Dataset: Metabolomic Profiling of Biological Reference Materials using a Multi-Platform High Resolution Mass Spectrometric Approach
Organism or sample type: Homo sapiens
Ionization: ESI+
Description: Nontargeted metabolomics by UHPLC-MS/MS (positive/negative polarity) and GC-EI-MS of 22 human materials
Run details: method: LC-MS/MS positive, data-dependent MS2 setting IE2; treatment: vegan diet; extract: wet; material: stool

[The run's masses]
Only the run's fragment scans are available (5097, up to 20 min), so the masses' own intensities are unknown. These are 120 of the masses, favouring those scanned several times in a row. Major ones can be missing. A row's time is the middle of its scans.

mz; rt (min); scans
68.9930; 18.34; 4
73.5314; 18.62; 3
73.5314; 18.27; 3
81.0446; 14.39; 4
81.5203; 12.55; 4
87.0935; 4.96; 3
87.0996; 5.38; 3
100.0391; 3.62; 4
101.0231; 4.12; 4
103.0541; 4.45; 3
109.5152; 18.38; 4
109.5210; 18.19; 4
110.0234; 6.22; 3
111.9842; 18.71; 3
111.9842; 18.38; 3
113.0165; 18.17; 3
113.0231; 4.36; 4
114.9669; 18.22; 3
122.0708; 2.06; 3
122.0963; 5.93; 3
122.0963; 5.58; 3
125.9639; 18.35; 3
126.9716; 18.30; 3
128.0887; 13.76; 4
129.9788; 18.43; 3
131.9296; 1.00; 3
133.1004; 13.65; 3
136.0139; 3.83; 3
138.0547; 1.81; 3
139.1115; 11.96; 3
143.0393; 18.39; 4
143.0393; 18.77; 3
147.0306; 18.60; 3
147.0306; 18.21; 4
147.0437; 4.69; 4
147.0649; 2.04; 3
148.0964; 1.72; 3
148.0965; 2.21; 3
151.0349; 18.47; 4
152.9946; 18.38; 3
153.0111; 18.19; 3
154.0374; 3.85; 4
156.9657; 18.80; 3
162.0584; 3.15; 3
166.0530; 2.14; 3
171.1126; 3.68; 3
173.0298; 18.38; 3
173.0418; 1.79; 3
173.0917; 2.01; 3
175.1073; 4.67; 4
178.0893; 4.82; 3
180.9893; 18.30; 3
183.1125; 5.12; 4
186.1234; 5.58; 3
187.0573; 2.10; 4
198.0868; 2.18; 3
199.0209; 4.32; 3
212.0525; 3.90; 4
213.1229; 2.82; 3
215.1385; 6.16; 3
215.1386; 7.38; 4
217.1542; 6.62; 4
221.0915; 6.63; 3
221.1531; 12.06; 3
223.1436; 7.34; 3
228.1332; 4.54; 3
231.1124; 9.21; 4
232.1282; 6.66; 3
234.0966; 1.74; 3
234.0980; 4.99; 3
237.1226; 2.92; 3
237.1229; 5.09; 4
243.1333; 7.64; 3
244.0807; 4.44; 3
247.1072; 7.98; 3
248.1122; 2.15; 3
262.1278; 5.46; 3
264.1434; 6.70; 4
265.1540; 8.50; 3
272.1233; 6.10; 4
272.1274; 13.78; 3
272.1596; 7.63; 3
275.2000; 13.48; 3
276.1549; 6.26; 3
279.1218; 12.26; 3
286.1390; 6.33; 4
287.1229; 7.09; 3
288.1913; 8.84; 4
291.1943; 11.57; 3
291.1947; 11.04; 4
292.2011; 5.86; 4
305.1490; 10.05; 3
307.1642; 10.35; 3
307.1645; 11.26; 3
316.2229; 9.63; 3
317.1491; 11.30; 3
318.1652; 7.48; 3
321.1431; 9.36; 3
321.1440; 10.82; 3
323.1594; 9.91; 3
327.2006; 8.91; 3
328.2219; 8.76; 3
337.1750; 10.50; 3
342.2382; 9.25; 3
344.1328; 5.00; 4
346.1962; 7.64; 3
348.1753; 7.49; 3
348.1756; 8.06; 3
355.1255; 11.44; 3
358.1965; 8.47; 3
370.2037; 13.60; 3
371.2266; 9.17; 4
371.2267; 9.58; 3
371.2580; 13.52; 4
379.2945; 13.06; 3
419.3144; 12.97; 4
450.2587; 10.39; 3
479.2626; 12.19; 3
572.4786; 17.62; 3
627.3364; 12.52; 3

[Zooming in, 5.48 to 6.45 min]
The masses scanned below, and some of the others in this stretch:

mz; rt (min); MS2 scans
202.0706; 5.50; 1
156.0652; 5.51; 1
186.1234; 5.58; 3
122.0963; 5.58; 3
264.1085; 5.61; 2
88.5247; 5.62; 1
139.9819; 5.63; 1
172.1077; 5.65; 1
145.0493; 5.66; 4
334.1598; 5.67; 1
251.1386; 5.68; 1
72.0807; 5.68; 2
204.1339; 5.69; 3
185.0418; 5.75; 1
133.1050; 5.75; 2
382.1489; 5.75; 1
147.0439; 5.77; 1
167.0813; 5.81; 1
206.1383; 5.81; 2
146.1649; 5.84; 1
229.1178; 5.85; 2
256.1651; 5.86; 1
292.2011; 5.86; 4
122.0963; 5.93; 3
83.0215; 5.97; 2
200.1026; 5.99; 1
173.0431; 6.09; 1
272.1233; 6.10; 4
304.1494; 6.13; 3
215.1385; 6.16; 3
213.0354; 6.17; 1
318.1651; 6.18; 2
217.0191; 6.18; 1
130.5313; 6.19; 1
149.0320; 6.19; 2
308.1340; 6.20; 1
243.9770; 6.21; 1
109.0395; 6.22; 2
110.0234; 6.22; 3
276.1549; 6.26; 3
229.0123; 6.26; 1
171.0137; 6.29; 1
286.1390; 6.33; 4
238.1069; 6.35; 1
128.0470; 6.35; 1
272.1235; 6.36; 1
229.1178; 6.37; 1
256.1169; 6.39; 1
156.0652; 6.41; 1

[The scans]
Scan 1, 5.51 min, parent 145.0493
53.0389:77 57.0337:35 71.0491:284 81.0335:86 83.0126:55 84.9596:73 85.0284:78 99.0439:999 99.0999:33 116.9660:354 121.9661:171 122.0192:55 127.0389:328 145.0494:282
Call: Composition C6H9O4+; not identified further. (p = 1.00).
Annotated peaks:
53.0389: C4H5+ loss of C2H4O4
71.0491: C4H7O+ loss of C2H2O3
81.0335: C5H5O+ loss of CH2O2 + H2O
83.0126: C4H3O2+ loss of C2H6O2
85.0284: C4H5O2+ loss of C2H4O2
99.0439: C5H7O2+ loss of CH2O2
127.0389: C6H7O3+ loss of H2O
145.0494: C6H9O4+ (precursor)

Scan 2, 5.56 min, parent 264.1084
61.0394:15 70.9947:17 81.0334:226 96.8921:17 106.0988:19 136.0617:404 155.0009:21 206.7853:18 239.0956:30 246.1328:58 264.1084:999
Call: Ion C11H14N5O3+, likely [M+H]+ of C11H13N5O3; structure open. (p = 0.76).
Candidates for C11H13N5O3 [M+H]+, with the chance of each:
Neplanocin A, Nc1ncnc2c1ncn2C1C=C(CO)C(O)C1O, p=0.44
none of these, p=0.56
Annotated peaks:
81.0334: C5H5O+ loss of C6H9N5O2
136.0617: C5H6N5+ loss of C6H8O3
264.1084: C11H14N5O3+ (precursor)

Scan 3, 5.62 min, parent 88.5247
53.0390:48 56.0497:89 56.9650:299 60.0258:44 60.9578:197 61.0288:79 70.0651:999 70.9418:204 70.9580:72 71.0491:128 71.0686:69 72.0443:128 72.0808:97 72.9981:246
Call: Formula: undetermined. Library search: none.

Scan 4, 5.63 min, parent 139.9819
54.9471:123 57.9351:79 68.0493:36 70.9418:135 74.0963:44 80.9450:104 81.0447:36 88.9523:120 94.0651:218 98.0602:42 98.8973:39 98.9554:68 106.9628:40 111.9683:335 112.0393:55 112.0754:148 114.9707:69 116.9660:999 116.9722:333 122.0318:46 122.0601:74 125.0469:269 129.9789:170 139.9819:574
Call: Reads as inorganic or metal-containing ion. (p = 0.80)

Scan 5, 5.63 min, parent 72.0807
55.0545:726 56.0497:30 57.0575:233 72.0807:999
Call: Composition C4H10N+; not identified further. (p = 1.00).
Annotated peaks:
55.0545: C4H7+ loss of NH3
56.0497: C3H6N+ loss of CH4
72.0807: C4H10N+ (precursor)

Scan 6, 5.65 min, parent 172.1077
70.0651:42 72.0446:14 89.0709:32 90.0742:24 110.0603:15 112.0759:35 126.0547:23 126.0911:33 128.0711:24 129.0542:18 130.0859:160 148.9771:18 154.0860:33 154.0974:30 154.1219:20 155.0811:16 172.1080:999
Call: Ion C7H14N3O2+, likely [M+H]+ of C7H13N3O2; structure open. (p = 0.77).
Candidates for C7H13N3O2 [M+H]+, with the chance of each:
2-(1-carbamimidoylpyrrolidin-2-yl)acetic acid, N=C(N)N1CCCC1CC(=O)O, p=0.25
none of these, p=0.75
Annotated peaks:
70.0651: C4H8N+ loss of C3H6N2O2
72.0446: C3H6NO+ loss of C4H8N2O
89.0709: C3H9N2O+ loss of C4H5NO
110.0603: C6H8NO+ loss of CH6N2O
112.0759: C6H10NO+ loss of CH4N2O
126.0547: C6H8NO2+ loss of CH6N2
128.0711: C6H10NO2+ loss of CH4N2
130.0859: C6H12NO2+ loss of CH2N2
154.0974: C7H12N3O+ loss of H2O
155.0811: C7H11N2O2+ loss of NH3
172.1080: C7H14N3O2+ (precursor)

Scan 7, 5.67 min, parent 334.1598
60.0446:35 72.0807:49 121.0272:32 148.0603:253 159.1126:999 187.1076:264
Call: Ion C13H24N3O7+, likely [M+H]+ of C13H23N3O7; structure open. (p = 0.97). Likely class: Polypeptides.
Candidates for C13H23N3O7 [M+H]+, with the chance of each:
Ser-Val-Glu, CC(C)C(NC(=O)C(N)CO)C(=O)NC(CCC(=O)O)C(=O)O, p=0.54
Val-Ser-Glu, CC(C)C(N)C(=O)NC(CO)C(=O)NC(CCC(=O)O)C(=O)O, p=0.03
none of these, p=0.43
Annotated peaks:
72.0807: C4H10N+
148.0603: C5H10NO4+ loss of C8H14N2O3
159.1126: C7H15N2O2+ loss of C6H9NO5
187.1076: C8H15N2O3+ loss of C5H9NO4

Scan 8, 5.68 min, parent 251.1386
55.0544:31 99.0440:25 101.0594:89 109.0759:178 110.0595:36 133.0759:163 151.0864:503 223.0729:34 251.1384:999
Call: Best formula C13H18N2O3 as [M+H]+; not identified further.
Annotated peaks:
55.0544: C4H7+ loss of C9H12N2O3
99.0440: C5H7O2+ loss of C8H12N2O
101.0594: C5H9O2+ loss of C8H10N2O
109.0759: C6H9N2+ loss of C7H10O3
110.0595: C6H8NO+ loss of C7H11NO2
133.0759: C8H9N2+ loss of C5H10O3
151.0864: C8H11N2O+ loss of C5H8O2
251.1384: C13H19N2O3+ (precursor)

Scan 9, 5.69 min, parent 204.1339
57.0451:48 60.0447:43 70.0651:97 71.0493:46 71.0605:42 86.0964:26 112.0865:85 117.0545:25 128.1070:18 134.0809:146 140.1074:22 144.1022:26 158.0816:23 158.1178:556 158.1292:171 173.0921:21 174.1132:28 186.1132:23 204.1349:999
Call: Ion C8H18N3O3+, likely [M+H]+ of C8H17N3O3; structure open.

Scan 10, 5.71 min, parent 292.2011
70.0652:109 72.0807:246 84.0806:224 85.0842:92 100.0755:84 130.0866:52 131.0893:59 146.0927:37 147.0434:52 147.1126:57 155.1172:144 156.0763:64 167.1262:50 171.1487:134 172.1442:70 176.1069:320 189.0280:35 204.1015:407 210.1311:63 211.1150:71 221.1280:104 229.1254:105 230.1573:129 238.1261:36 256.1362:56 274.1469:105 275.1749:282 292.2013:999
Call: Ion C16H26N3O2+, likely [M+H]+ of C16H25N3O2; structure open. (p = 0.71).
Candidates for C16H25N3O2 [M+H]+, with the chance of each:
OC1=NCCCNCCCCNC(c2ccc(O)cc2)C1 (in silico), p=0.19
none of these, p=0.81
Annotated peaks:
70.0652: C4H8N+
72.0807: C4H10N+
84.0806: C5H10N+
100.0755: C5H10NO+ loss of C11H16N2O
130.0866: C6H12NO2+ loss of C10H14N2
146.0927: C5H12N3O2+ loss of C11H14
147.0434: C9H7O2+ loss of C7H19N3
147.1126: C6H15N2O2+ loss of C10H11N
155.1172: C8H15N2O+ loss of C8H11NO
156.0763: C6H10N3O2+ loss of C10H16
171.1487: C9H19N2O+ loss of C7H7NO
172.1442: C8H18N3O+ loss of C8H8O
176.1069: C11H14NO+ loss of C5H12N2O
204.1015: C12H14NO2+ loss of C4H12N2
221.1280: C12H17N2O2+ loss of C4H9N
275.1749: C16H23N2O2+ loss of NH3
292.2013: C16H26N3O2+ (precursor)

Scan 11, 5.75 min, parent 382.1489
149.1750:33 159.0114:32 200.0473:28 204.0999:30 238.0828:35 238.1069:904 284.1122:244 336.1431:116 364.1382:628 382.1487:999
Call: Ion C18H24NO8+, likely [M+H]+ of C18H23NO8; structure open. (p = 0.72).
Annotated peaks:
238.1069: C12H16NO4+ loss of C6H8O4
284.1122: C13H18NO6+ loss of C5H6O2
336.1431: C17H22NO6+ loss of CH2O2
364.1382: C18H22NO7+ loss of H2O
382.1487: C18H24NO8+ (precursor)

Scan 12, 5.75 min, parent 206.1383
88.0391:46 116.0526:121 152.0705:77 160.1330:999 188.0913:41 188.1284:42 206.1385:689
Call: Ion C9H20NO4+, likely [M+H]+ of C9H19NO4; structure open. (p = 0.99).
Candidates for C9H19NO4 [M+H]+, with the chance of each:
CCC(C)C(NC(C)C(O)O)C(=O)O, p=0.19
CC(C)CC(NC(C)C(O)O)C(=O)O, p=0.04
none of these, p=0.77
Annotated peaks:
88.0391: C3H6NO2+ loss of C6H14O2
160.1330: C8H18NO2+ loss of CH2O2
188.1284: C9H18NO3+ loss of H2O
206.1385: C9H20NO4+ (precursor)

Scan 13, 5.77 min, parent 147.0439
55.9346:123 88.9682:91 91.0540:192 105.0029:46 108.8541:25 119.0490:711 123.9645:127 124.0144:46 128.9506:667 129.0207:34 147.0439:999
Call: Composition C9H7O2+; not identified further.

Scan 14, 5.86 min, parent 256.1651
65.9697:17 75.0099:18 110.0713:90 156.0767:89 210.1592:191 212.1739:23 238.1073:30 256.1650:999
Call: Ion C12H22N3O3+, likely [M+H]+ of C12H21N3O3; structure open. (p = 0.92).
Annotated peaks:
110.0713: C5H8N3+ loss of C7H14O3
156.0767: C6H10N3O2+ loss of C6H12O
210.1592: C11H20N3O+ loss of CH2O2
256.1650: C12H22N3O3+ (precursor)

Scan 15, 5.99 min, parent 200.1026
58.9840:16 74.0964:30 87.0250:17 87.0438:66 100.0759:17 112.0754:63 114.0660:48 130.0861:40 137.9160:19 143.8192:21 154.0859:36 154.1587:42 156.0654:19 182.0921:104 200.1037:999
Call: Composition C8H14N3O3+; not identified further. (p = 0.99).
Annotated peaks:
74.0964: C4H12N+ loss of C4H2N2O3
87.0438: C4H7O2+ loss of C4H7N3O
100.0759: C5H10NO+ loss of C3H4N2O2
112.0754: C6H10NO+ loss of C2H4N2O2
114.0660: C4H8N3O+ loss of C4H6O2
130.0861: C6H12NO2+ loss of C2H2N2O
156.0654: C7H10NO3+ loss of CH4N2
182.0921: C8H12N3O2+ loss of H2O
200.1037: C8H14N3O3+ (precursor)

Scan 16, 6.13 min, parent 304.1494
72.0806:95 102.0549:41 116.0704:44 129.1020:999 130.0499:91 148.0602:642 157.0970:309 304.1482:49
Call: Ion C12H22N3O6+, likely [M+H]+ of C12H21N3O6; structure open. (p = 1.00).
Candidates for C12H21N3O6 [M+H]+, with the chance of each:
Gly-Val-Glu, CC(C)C(NC(=O)CN)C(=O)NC(CCC(=O)O)C(=O)O, p=0.49
Val-Gly-Glu, CC(C)C(N)C(=O)NCC(=O)NC(CCC(=O)O)C(=O)O, p=0.05
none of these, p=0.46
Annotated peaks:
72.0806: C4H10N+
102.0549: C4H8NO2+
116.0704: C5H10NO2+ loss of C7H12N2O4
129.1020: C6H13N2O+ loss of C6H9NO5
130.0499: C5H8NO3+ loss of C7H14N2O3
148.0602: C5H10NO4+ loss of C7H12N2O2
157.0970: C7H13N2O2+ loss of C5H9NO4
304.1482: C12H22N3O6+ (precursor)

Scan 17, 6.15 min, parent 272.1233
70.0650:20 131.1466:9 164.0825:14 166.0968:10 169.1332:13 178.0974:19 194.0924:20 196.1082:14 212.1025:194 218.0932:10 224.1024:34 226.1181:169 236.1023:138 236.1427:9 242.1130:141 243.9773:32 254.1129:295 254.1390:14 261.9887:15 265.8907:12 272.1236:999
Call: Ion C11H18N3O5+, likely [M+H]+ of C11H17N3O5; structure open. (p = 0.92).
Candidates for C11H17N3O5 [M+H]+, with the chance of each:
CC1CC2C(O)N=C(N)NC23C(O)C(=O)OC1C3O, p=0.25
none of these, p=0.75
Annotated peaks:
70.0650: C4H8N+
164.0825: C8H10N3O+ loss of C3H8O4
169.1332: C9H17N2O+ loss of C2HNO4
178.0974: C9H12N3O+ loss of C2H6O4
194.0924: C9H12N3O2+ loss of C2H6O3
196.1082: C9H14N3O2+ loss of C2H4O3
212.1025: C9H14N3O3+ loss of C2H4O2
224.1024: C10H14N3O3+ loss of CH4O2
226.1181: C10H16N3O3+ loss of CH2O2
236.1023: C11H14N3O3+ loss of 2 H2O
242.1130: C10H16N3O4+ loss of CH2O
254.1129: C11H16N3O4+ loss of H2O
272.1236: C11H18N3O5+ (precursor)

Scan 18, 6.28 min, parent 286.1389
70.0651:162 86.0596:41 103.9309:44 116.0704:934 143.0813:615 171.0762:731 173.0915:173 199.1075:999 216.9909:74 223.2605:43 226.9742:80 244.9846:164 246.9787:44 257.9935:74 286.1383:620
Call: Ion C12H20N3O5+, likely [M+H]+ of C12H19N3O5; structure open. (p = 0.85).
Candidates, with the chance of each:
CC=C(NC(=O)C(N)CO)C(=O)N1CCCC1C(=O)O as [M+H]+ (in silico), p=0.06
Ser-Thr-Pro, CC(O)C(NC(=O)C(N)CO)C(=O)N1CCCC1C(=O)O as [M+H-H2O]+, p=0.06
none of these, p=0.88
Annotated peaks:
70.0651: C4H8N+
86.0596: C4H8NO+
116.0704: C5H10NO2+ loss of C7H10N2O3
143.0813: C6H11N2O2+ loss of C6H9NO3
171.0762: C7H11N2O3+ loss of C5H9NO2
173.0915: C7H13N2O3+ loss of C5H7NO2
199.1075: C9H15N2O3+ loss of C3H5NO2
286.1383: C12H20N3O5+ (precursor)

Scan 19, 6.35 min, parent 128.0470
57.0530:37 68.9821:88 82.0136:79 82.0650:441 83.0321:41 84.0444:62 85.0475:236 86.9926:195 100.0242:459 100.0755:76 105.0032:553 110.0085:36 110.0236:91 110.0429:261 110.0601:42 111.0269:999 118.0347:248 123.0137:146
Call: By mass alone: 84.0444 C4H6NO+. Formula: undetermined. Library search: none.

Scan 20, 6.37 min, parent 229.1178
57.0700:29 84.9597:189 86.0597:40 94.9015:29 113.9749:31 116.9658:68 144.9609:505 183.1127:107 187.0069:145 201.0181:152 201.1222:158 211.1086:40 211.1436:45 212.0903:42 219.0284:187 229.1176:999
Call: Tentative composition C10H17N2O4+. Another ion of the same compound would help confirm this.

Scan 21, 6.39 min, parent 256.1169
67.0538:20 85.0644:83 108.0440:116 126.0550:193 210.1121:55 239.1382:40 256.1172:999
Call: Composition C12H18NO5+; not identified further. (p = 0.99).
Annotated peaks:
67.0538: C5H7+ loss of C7H11NO5
85.0644: C5H9O+ loss of C7H9NO4
108.0440: C6H6NO+ loss of C6H12O4
126.0550: C6H8NO2+ loss of C6H10O3
210.1121: C11H16NO3+ loss of CH2O2
256.1172: C12H18NO5+ (precursor)

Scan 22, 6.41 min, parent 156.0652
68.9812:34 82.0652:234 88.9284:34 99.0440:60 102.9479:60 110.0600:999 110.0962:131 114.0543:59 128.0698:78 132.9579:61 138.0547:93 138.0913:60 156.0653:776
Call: Composition C7H10NO3+; not identified further. (p = 1.00).
Annotated peaks:
82.0652: C5H8N+ loss of C2H2O3
99.0440: C5H7O2+ loss of C2H3NO
110.0600: C6H8NO+ loss of CH2O2
114.0543: C5H8NO2+ loss of C2H2O
128.0698: C6H10NO2+ loss of CO
138.0547: C7H8NO2+ loss of H2O
156.0653: C7H10NO3+ (precursor)

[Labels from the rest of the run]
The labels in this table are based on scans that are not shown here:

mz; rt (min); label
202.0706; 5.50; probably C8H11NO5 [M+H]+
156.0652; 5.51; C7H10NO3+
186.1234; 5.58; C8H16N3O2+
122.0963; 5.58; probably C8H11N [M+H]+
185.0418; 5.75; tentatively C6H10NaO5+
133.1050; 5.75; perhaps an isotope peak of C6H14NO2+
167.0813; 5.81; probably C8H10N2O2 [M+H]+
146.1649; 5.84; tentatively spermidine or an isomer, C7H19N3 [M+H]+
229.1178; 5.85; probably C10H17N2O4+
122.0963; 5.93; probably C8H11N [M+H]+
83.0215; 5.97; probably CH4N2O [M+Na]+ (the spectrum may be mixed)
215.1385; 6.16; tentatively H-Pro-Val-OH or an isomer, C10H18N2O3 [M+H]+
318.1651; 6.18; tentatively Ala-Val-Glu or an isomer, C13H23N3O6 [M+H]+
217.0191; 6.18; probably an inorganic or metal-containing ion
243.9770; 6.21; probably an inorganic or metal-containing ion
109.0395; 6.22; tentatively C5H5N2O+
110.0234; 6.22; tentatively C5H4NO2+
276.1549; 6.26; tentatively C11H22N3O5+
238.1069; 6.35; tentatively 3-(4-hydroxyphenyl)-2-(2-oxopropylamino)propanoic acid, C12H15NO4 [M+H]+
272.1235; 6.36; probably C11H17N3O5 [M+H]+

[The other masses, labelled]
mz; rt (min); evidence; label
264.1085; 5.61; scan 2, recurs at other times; probably C11H13N5O3 [M+H]+ (perhaps background, or a peak's tail)
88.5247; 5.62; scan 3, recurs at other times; not assigned (perhaps background, or a peak's tail)
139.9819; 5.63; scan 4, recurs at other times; probably an inorganic or metal-containing ion (perhaps background, or a peak's tail)
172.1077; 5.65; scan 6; probably C7H13N3O2 [M+H]+
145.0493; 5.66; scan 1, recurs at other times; C6H9O4+ (perhaps background, or a peak's tail)
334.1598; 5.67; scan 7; probably C13H23N3O7 [M+H]+
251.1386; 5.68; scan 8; probably C13H18N2O3 [M+H]+
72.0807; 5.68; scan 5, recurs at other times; C4H10N+ (perhaps background, or a peak's tail)
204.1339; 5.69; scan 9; probably C8H17N3O3 [M+H]+
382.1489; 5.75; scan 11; probably C18H23NO8 [M+H]+
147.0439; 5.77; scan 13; probably C9H7O2+
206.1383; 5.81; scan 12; probably C9H19NO4 [M+H]+
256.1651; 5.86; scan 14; probably C12H21N3O3 [M+H]+
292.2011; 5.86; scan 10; probably C16H25N3O2 [M+H]+
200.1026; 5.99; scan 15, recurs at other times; C8H14N3O3+ (perhaps background, or a peak's tail)
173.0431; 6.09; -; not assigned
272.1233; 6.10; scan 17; probably C11H17N3O5 [M+H]+
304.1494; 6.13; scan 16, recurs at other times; probably C12H21N3O6 [M+H]+ (perhaps background, or a peak's tail)
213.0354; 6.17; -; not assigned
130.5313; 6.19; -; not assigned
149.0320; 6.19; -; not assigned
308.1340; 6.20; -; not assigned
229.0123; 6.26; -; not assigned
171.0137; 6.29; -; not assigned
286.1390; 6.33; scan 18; probably C12H19N3O5 [M+H]+
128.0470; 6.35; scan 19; not assigned
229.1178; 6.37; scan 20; tentatively C10H17N2O4+
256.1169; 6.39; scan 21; C12H18NO5+
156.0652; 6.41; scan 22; C7H10NO3+